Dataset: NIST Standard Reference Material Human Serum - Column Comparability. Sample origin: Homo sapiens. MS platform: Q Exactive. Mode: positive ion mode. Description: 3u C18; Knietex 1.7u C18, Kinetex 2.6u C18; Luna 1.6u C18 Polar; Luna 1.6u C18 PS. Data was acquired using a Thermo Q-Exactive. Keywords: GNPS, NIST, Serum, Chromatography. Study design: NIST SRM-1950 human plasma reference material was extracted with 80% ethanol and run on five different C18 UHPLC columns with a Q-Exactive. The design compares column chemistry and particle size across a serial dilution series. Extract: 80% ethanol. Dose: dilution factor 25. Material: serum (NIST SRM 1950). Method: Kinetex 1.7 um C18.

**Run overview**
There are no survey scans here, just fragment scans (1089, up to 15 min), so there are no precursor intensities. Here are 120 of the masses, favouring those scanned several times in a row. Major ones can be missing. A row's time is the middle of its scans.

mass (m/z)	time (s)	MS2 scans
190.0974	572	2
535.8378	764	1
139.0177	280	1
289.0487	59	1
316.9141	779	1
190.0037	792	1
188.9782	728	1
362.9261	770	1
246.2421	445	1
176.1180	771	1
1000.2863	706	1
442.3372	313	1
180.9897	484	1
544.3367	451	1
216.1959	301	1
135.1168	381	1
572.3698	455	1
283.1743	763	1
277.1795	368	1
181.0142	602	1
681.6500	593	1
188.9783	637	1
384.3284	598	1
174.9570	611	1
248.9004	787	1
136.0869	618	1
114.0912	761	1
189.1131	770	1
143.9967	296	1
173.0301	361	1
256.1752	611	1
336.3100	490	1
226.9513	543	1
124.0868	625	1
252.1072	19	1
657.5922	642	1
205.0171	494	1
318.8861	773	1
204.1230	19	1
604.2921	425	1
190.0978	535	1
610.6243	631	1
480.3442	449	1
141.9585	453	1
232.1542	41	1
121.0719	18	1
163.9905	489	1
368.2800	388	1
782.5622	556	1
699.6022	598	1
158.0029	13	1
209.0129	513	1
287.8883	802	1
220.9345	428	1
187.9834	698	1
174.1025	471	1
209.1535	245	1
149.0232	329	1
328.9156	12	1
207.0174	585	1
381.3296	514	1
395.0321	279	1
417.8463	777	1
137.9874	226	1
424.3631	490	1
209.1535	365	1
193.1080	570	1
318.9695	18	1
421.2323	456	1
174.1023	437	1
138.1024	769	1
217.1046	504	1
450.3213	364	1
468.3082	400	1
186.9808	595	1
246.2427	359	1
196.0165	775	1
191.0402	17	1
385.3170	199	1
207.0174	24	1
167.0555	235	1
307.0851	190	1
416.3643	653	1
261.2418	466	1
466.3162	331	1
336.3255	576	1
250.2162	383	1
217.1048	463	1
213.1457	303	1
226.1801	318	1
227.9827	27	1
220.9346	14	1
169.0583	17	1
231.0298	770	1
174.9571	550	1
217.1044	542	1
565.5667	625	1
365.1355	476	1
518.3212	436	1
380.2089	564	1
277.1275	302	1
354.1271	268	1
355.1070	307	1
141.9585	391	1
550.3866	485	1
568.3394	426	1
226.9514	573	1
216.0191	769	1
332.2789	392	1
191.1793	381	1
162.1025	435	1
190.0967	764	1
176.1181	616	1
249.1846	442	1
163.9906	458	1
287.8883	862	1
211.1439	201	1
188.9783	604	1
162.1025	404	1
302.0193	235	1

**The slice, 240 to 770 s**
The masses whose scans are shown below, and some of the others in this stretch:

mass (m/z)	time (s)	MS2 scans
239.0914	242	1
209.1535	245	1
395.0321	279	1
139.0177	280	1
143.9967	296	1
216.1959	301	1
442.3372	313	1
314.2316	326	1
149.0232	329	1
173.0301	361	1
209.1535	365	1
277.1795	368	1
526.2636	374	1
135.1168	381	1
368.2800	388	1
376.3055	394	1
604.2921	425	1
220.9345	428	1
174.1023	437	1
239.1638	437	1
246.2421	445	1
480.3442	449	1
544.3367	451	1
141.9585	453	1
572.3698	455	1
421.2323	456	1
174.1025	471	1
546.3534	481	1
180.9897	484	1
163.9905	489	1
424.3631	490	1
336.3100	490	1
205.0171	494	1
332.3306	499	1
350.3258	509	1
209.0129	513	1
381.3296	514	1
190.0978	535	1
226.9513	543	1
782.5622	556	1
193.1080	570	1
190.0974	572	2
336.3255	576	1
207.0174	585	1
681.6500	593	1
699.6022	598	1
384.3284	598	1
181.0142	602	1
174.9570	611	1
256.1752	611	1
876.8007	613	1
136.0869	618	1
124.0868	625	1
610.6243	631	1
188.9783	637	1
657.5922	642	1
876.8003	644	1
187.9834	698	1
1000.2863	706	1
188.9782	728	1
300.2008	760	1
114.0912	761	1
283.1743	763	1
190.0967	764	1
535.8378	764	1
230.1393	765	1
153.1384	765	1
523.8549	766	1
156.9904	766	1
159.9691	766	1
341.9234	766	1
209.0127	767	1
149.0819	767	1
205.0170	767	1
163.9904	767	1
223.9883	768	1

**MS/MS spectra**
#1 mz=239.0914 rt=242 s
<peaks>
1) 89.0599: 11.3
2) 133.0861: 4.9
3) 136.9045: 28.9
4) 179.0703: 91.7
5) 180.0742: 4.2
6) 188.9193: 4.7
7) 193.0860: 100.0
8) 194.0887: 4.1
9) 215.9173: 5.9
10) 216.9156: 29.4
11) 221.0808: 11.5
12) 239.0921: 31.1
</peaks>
C12H15O5+; most likely C12H14O5 as [M+H]+. No structure assigned.
Possible structures for C12H14O5 [M+H]+ (probability):
- 35% 3-carboxy-4-methyl-5-propylene-2-furanpropanoic acid, CC=Cc1oc(CCC(=O)O)c(C(=O)O)c1C
- 14% 3,4-dimethyl-5-carboxyethyl-2-furanacrylic acid, Cc1c(C=CC(=O)O)oc(CCC(=O)O)c1C
- 4% CC1=CC(=O)C(CC(=O)O)(CC(=O)O)C(C)=C1
- 3% CC1=CC=C(C)C(CC(=O)O)(CC(=O)O)C1=O
- 44% other

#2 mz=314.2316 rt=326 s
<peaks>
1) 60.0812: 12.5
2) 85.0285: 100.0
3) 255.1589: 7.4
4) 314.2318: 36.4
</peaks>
Lipid CAR 10:1 (C17H32NO4, [M]+), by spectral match.

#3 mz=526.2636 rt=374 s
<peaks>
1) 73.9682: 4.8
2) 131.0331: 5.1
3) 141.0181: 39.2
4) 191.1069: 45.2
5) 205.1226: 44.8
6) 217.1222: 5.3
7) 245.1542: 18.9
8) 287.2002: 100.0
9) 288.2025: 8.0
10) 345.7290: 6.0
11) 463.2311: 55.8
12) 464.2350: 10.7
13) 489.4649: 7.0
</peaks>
C26H40NO10+; most likely C26H36O10 as [M+NH4]+. No structure assigned.

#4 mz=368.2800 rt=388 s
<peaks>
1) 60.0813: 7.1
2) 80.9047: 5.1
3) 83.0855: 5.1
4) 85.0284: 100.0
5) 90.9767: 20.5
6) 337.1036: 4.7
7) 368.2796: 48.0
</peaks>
The ion is C21H38NO4+. Class: Fatty Acyls.

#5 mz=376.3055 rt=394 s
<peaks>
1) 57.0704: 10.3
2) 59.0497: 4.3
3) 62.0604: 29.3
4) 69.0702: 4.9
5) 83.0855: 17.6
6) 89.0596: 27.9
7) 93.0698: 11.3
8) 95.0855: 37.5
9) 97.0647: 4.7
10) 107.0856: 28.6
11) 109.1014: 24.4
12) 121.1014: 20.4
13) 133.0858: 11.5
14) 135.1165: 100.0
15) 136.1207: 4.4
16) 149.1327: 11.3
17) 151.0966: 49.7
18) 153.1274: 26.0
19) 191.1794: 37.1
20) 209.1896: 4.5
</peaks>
The ion is C20H42NO5+.

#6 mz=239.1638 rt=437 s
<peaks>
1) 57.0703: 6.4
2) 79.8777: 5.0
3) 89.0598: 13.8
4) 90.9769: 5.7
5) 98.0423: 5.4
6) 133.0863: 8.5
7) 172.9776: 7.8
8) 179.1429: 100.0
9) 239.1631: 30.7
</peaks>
Tentative composition C14H23O3+.
Possible structures for C14H22O3 [M+H]+ (probability):
- 16% COC1=C2CCCCC2(C)CCC1OC(C)=O
- 5% CCCCCC=CC1OC2CC(CO)=CC1O2
- 3% methyl 2-methyl-4-oxo-6-pentylcyclohex-2-ene-1-carboxylate, CCCCCC1CC(=O)C=C(C)C1C(=O)OC
- 76% other

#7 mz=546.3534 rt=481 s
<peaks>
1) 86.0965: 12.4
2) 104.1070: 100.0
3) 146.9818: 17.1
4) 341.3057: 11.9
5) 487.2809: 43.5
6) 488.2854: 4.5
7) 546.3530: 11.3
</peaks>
The ion is C26H54NNaO7P+.

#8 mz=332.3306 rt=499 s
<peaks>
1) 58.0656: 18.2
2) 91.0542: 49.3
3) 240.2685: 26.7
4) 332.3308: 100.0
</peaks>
The ion is C23H42N+. Class: Benzene and substituted derivatives.

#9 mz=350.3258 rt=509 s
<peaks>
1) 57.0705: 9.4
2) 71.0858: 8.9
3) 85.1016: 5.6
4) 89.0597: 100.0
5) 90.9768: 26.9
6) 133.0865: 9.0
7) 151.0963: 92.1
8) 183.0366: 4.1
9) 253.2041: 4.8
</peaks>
C19H44NO4+; most likely C19H40O4 as [M+NH4]+. No structure assigned.
Possible structures for C19H40O4 [M+NH4]+ (probability):
- 50% 2-[2-(2-tridecoxyethoxy)ethoxy]ethanol, CCCCCCCCCCCCCOCCOCCOCCO
- 9% 2-[2-(2-tridecan-2-yloxyethoxy)ethoxy]ethanol, CCCCCCCCCCCC(C)OCCOCCOCCO
- 41% other

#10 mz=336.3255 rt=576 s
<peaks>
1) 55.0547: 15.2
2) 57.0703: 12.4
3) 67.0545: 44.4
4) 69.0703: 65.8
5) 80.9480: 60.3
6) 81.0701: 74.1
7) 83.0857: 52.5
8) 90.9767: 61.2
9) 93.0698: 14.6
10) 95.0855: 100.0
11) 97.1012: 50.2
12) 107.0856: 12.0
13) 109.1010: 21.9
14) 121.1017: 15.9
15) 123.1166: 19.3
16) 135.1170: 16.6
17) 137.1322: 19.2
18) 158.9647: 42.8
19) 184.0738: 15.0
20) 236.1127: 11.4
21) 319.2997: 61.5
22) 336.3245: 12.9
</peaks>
The ion is C22H42NO+.

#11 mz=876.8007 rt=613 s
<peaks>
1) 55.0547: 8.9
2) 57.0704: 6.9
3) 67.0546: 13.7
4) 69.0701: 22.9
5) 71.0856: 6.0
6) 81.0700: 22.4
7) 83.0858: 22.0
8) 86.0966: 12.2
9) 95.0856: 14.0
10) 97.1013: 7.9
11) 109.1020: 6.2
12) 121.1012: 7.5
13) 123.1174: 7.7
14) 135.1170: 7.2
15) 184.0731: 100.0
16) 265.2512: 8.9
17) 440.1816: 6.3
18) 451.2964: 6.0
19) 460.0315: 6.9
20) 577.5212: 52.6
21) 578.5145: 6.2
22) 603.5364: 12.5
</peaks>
The ion is best explained as C55H106NO6+.

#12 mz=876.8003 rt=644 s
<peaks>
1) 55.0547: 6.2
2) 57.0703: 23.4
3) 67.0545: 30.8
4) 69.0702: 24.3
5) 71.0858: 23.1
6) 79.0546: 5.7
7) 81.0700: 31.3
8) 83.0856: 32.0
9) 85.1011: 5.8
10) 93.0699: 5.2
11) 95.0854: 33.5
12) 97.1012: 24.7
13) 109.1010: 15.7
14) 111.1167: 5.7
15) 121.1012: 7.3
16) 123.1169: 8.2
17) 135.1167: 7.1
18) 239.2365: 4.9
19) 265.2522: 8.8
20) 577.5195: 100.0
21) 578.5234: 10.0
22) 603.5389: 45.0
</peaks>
Tentative composition C55H106NO6+.

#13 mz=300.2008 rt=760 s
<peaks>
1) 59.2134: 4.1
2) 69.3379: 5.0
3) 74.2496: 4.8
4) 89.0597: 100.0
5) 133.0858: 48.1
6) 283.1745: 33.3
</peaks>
[M+NH4]+ of C12H26O7: Hexaethylene glycol, OCCOCCOCCOCCOCCOCCO, or an isomer much like it.
Possible structures for C12H26O7 [M+NH4]+ (probability):
- 47% Hexaethylene glycol, OCCOCCOCCOCCOCCOCCO
- 53% other

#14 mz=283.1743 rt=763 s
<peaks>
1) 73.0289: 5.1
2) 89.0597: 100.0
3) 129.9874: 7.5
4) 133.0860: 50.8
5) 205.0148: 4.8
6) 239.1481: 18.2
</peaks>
Appears at about the same time as scan 13, and the two masses fit one molecule, C12H26O7, as [M+NH4]+ there and [M+H]+ here. Likely Hexaethylene glycol, OCCOCCOCCOCCOCCOCCO or a close isomer (C12H26O7, [M+H]+).
Possible structures for C12H26O7 [M+H]+ (probability):
- 43% Hexaethylene glycol, OCCOCCOCCOCCOCCOCCO
- 57% other

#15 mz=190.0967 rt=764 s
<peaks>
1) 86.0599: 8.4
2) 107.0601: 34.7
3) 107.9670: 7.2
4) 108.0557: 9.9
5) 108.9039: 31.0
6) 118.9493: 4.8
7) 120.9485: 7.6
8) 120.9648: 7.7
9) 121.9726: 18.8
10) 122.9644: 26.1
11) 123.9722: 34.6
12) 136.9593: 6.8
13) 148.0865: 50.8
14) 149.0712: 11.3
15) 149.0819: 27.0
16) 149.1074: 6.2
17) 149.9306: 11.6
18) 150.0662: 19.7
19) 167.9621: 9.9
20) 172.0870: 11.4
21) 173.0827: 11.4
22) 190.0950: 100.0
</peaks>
Losses from the precursor: H2O to 172.0870, C2H2O to 148.0865.

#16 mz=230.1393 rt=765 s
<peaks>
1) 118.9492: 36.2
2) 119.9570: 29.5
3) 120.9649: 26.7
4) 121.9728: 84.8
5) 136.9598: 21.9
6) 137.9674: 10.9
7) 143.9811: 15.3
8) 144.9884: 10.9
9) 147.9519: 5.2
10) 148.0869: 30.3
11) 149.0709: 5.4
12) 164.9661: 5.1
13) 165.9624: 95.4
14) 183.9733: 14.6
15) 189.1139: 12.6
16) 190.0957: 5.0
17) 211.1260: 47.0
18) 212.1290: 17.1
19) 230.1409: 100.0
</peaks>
The ion is C12H16N5+. This scan alone may not settle the call. Some main peaks are unassigned, so the spectrum may be mixed.

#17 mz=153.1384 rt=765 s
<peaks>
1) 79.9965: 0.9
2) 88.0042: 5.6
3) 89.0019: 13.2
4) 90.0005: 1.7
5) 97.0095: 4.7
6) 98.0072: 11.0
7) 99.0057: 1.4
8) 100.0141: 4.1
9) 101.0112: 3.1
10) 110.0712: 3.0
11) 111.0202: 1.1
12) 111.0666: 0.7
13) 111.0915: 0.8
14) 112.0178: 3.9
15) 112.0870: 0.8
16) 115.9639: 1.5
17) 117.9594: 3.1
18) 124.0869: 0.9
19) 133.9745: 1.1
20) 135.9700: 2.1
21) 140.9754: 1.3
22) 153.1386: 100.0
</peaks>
The ion is C9H17N2+. This scan alone may not settle the call.

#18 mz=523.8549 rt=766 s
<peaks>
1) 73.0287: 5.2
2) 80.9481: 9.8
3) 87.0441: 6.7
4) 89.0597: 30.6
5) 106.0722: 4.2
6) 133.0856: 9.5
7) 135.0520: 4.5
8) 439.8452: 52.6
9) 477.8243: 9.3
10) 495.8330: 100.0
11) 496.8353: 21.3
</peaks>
Reads as inorganic or metal-containing ion.

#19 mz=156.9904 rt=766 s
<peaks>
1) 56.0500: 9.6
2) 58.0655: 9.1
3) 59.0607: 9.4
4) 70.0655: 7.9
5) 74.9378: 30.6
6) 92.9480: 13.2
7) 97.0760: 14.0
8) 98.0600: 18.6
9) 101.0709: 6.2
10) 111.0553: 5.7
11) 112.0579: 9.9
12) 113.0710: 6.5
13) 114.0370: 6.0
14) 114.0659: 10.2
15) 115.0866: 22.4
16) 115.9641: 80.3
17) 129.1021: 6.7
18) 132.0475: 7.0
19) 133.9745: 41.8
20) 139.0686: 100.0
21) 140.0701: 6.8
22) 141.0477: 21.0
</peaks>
Reads as inorganic or metal-containing ion. This scan alone may not settle the call.

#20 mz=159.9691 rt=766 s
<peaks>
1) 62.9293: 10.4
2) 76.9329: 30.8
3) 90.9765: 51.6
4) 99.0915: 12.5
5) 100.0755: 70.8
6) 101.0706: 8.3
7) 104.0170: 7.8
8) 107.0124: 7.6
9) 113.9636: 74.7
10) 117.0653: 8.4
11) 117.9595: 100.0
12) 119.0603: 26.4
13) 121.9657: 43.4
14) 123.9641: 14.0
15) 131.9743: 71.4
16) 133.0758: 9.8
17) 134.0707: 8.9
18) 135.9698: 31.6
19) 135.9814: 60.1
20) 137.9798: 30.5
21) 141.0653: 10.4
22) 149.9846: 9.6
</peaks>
Reads as inorganic or metal-containing ion.

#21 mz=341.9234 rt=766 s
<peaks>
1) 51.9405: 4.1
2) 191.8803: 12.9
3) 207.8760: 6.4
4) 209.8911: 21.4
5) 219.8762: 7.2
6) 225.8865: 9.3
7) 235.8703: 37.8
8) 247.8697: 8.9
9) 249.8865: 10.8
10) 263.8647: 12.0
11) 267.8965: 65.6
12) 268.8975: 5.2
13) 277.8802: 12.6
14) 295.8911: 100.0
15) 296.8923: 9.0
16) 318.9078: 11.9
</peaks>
Reads as inorganic or metal-containing ion.

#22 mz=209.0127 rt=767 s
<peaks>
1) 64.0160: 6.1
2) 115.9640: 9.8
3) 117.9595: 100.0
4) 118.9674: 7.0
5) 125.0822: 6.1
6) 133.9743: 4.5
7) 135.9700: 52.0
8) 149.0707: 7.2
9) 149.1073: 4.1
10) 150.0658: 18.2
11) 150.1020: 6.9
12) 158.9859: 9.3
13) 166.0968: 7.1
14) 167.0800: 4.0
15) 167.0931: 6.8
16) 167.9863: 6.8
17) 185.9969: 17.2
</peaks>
Reads as inorganic or metal-containing ion. This scan alone may not settle the call.

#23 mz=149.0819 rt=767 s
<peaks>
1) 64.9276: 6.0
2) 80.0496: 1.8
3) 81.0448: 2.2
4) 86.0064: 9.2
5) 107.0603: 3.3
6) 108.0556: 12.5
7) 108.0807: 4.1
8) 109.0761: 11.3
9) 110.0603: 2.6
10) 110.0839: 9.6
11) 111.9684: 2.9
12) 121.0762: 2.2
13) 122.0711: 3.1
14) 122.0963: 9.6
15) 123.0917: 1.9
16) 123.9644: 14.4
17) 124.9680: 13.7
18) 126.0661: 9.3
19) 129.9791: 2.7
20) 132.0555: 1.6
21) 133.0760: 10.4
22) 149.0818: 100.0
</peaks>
The ion is C7H9N4+.

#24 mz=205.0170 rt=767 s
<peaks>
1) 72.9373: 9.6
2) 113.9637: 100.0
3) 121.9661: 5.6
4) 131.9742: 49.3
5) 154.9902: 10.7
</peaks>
Reads as inorganic or metal-containing ion.

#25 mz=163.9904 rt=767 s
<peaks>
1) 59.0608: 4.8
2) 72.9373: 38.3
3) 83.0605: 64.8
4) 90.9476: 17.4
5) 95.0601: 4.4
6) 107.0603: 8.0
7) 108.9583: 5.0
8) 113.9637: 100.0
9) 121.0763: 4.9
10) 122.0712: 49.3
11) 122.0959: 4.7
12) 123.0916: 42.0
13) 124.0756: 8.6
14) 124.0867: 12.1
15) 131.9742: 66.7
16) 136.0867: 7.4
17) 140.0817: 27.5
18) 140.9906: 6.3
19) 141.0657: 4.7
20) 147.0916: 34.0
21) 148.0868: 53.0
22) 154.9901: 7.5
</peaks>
Reads as inorganic or metal-containing ion. This scan alone may not settle the call.

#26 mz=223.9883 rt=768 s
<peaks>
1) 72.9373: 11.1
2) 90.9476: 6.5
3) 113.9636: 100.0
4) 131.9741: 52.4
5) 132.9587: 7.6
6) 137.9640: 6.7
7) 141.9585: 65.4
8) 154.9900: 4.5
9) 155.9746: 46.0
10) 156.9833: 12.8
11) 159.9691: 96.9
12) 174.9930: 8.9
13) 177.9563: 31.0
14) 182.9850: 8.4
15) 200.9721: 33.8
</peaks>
Reads as inorganic or metal-containing ion.

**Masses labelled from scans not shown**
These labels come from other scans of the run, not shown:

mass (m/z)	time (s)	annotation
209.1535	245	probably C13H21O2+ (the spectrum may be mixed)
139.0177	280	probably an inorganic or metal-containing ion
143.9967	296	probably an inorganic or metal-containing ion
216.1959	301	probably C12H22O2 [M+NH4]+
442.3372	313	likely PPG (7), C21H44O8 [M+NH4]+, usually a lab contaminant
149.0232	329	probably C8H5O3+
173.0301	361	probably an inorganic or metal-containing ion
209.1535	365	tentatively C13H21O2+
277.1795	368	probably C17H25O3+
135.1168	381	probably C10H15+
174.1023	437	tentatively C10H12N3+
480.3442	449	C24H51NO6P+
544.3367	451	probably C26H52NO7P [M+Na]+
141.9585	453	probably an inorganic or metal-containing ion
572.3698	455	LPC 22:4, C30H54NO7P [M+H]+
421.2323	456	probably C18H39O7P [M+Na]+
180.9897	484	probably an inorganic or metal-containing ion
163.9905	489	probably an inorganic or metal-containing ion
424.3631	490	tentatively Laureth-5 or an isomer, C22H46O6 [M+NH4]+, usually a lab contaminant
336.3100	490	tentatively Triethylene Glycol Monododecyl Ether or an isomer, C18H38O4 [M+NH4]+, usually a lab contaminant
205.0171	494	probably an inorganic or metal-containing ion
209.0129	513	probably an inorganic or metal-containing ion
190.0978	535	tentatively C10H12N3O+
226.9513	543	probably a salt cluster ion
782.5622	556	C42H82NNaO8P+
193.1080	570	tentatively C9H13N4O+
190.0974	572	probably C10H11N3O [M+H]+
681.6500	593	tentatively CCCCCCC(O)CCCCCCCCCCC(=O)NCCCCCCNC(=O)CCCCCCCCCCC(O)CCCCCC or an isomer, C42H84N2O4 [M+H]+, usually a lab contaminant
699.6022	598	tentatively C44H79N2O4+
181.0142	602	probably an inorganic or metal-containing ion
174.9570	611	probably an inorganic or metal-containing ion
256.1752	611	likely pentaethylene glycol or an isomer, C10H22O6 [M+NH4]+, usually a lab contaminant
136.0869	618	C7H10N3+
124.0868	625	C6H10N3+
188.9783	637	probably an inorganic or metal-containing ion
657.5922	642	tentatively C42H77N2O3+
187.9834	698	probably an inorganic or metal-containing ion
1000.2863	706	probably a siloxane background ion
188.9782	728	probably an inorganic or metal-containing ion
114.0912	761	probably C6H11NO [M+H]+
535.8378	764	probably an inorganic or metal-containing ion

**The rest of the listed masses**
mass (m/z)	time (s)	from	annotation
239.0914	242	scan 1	probably C12H14O5 [M+H]+
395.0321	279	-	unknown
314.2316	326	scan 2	putatively CAR 10:1, C17H32NO4 [M]+
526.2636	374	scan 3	probably C26H36O10 [M+NH4]+
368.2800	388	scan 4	C21H38NO4+
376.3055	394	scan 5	C20H42NO5+
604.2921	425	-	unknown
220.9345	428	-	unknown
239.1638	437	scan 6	tentatively C14H23O3+
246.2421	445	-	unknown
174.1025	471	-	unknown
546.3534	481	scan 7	C26H54NNaO7P+
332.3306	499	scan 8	C23H42N+
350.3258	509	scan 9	probably C19H40O4 [M+NH4]+
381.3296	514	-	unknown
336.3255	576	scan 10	C22H42NO+
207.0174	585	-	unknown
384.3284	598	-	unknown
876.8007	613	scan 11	C55H106NO6+
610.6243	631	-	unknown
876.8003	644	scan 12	tentatively C55H106NO6+
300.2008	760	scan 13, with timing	probably [M+NH4]+ of the molecule that gives 283.1743 (likely Hexaethylene glycol or an isomer), usually a lab contaminant
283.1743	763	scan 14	likely Hexaethylene glycol or an isomer, C12H26O7 [M+H]+, usually a lab contaminant
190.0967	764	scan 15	unknown
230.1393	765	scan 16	probably C12H16N5+ (the spectrum may be mixed)
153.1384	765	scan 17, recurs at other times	probably C9H17N2+ (perhaps background, or a peak's tail)
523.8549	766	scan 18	probably an inorganic or metal-containing ion
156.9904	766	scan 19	probably an inorganic or metal-containing ion
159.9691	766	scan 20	probably an inorganic or metal-containing ion
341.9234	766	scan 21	probably an inorganic or metal-containing ion
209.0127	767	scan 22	probably an inorganic or metal-containing ion
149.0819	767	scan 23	probably C7H9N4+
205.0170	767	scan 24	probably an inorganic or metal-containing ion
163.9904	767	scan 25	probably an inorganic or metal-containing ion
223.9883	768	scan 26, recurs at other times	probably an inorganic or metal-containing ion (perhaps background, or a peak's tail)

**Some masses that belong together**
- At 763 s, 2 masses probably come from one molecule, likely Hexaethylene glycol or an isomer (C12H26O7), usually a lab contaminant: 283.1743 [M+H]+ and 300.2008 [M+NH4]+.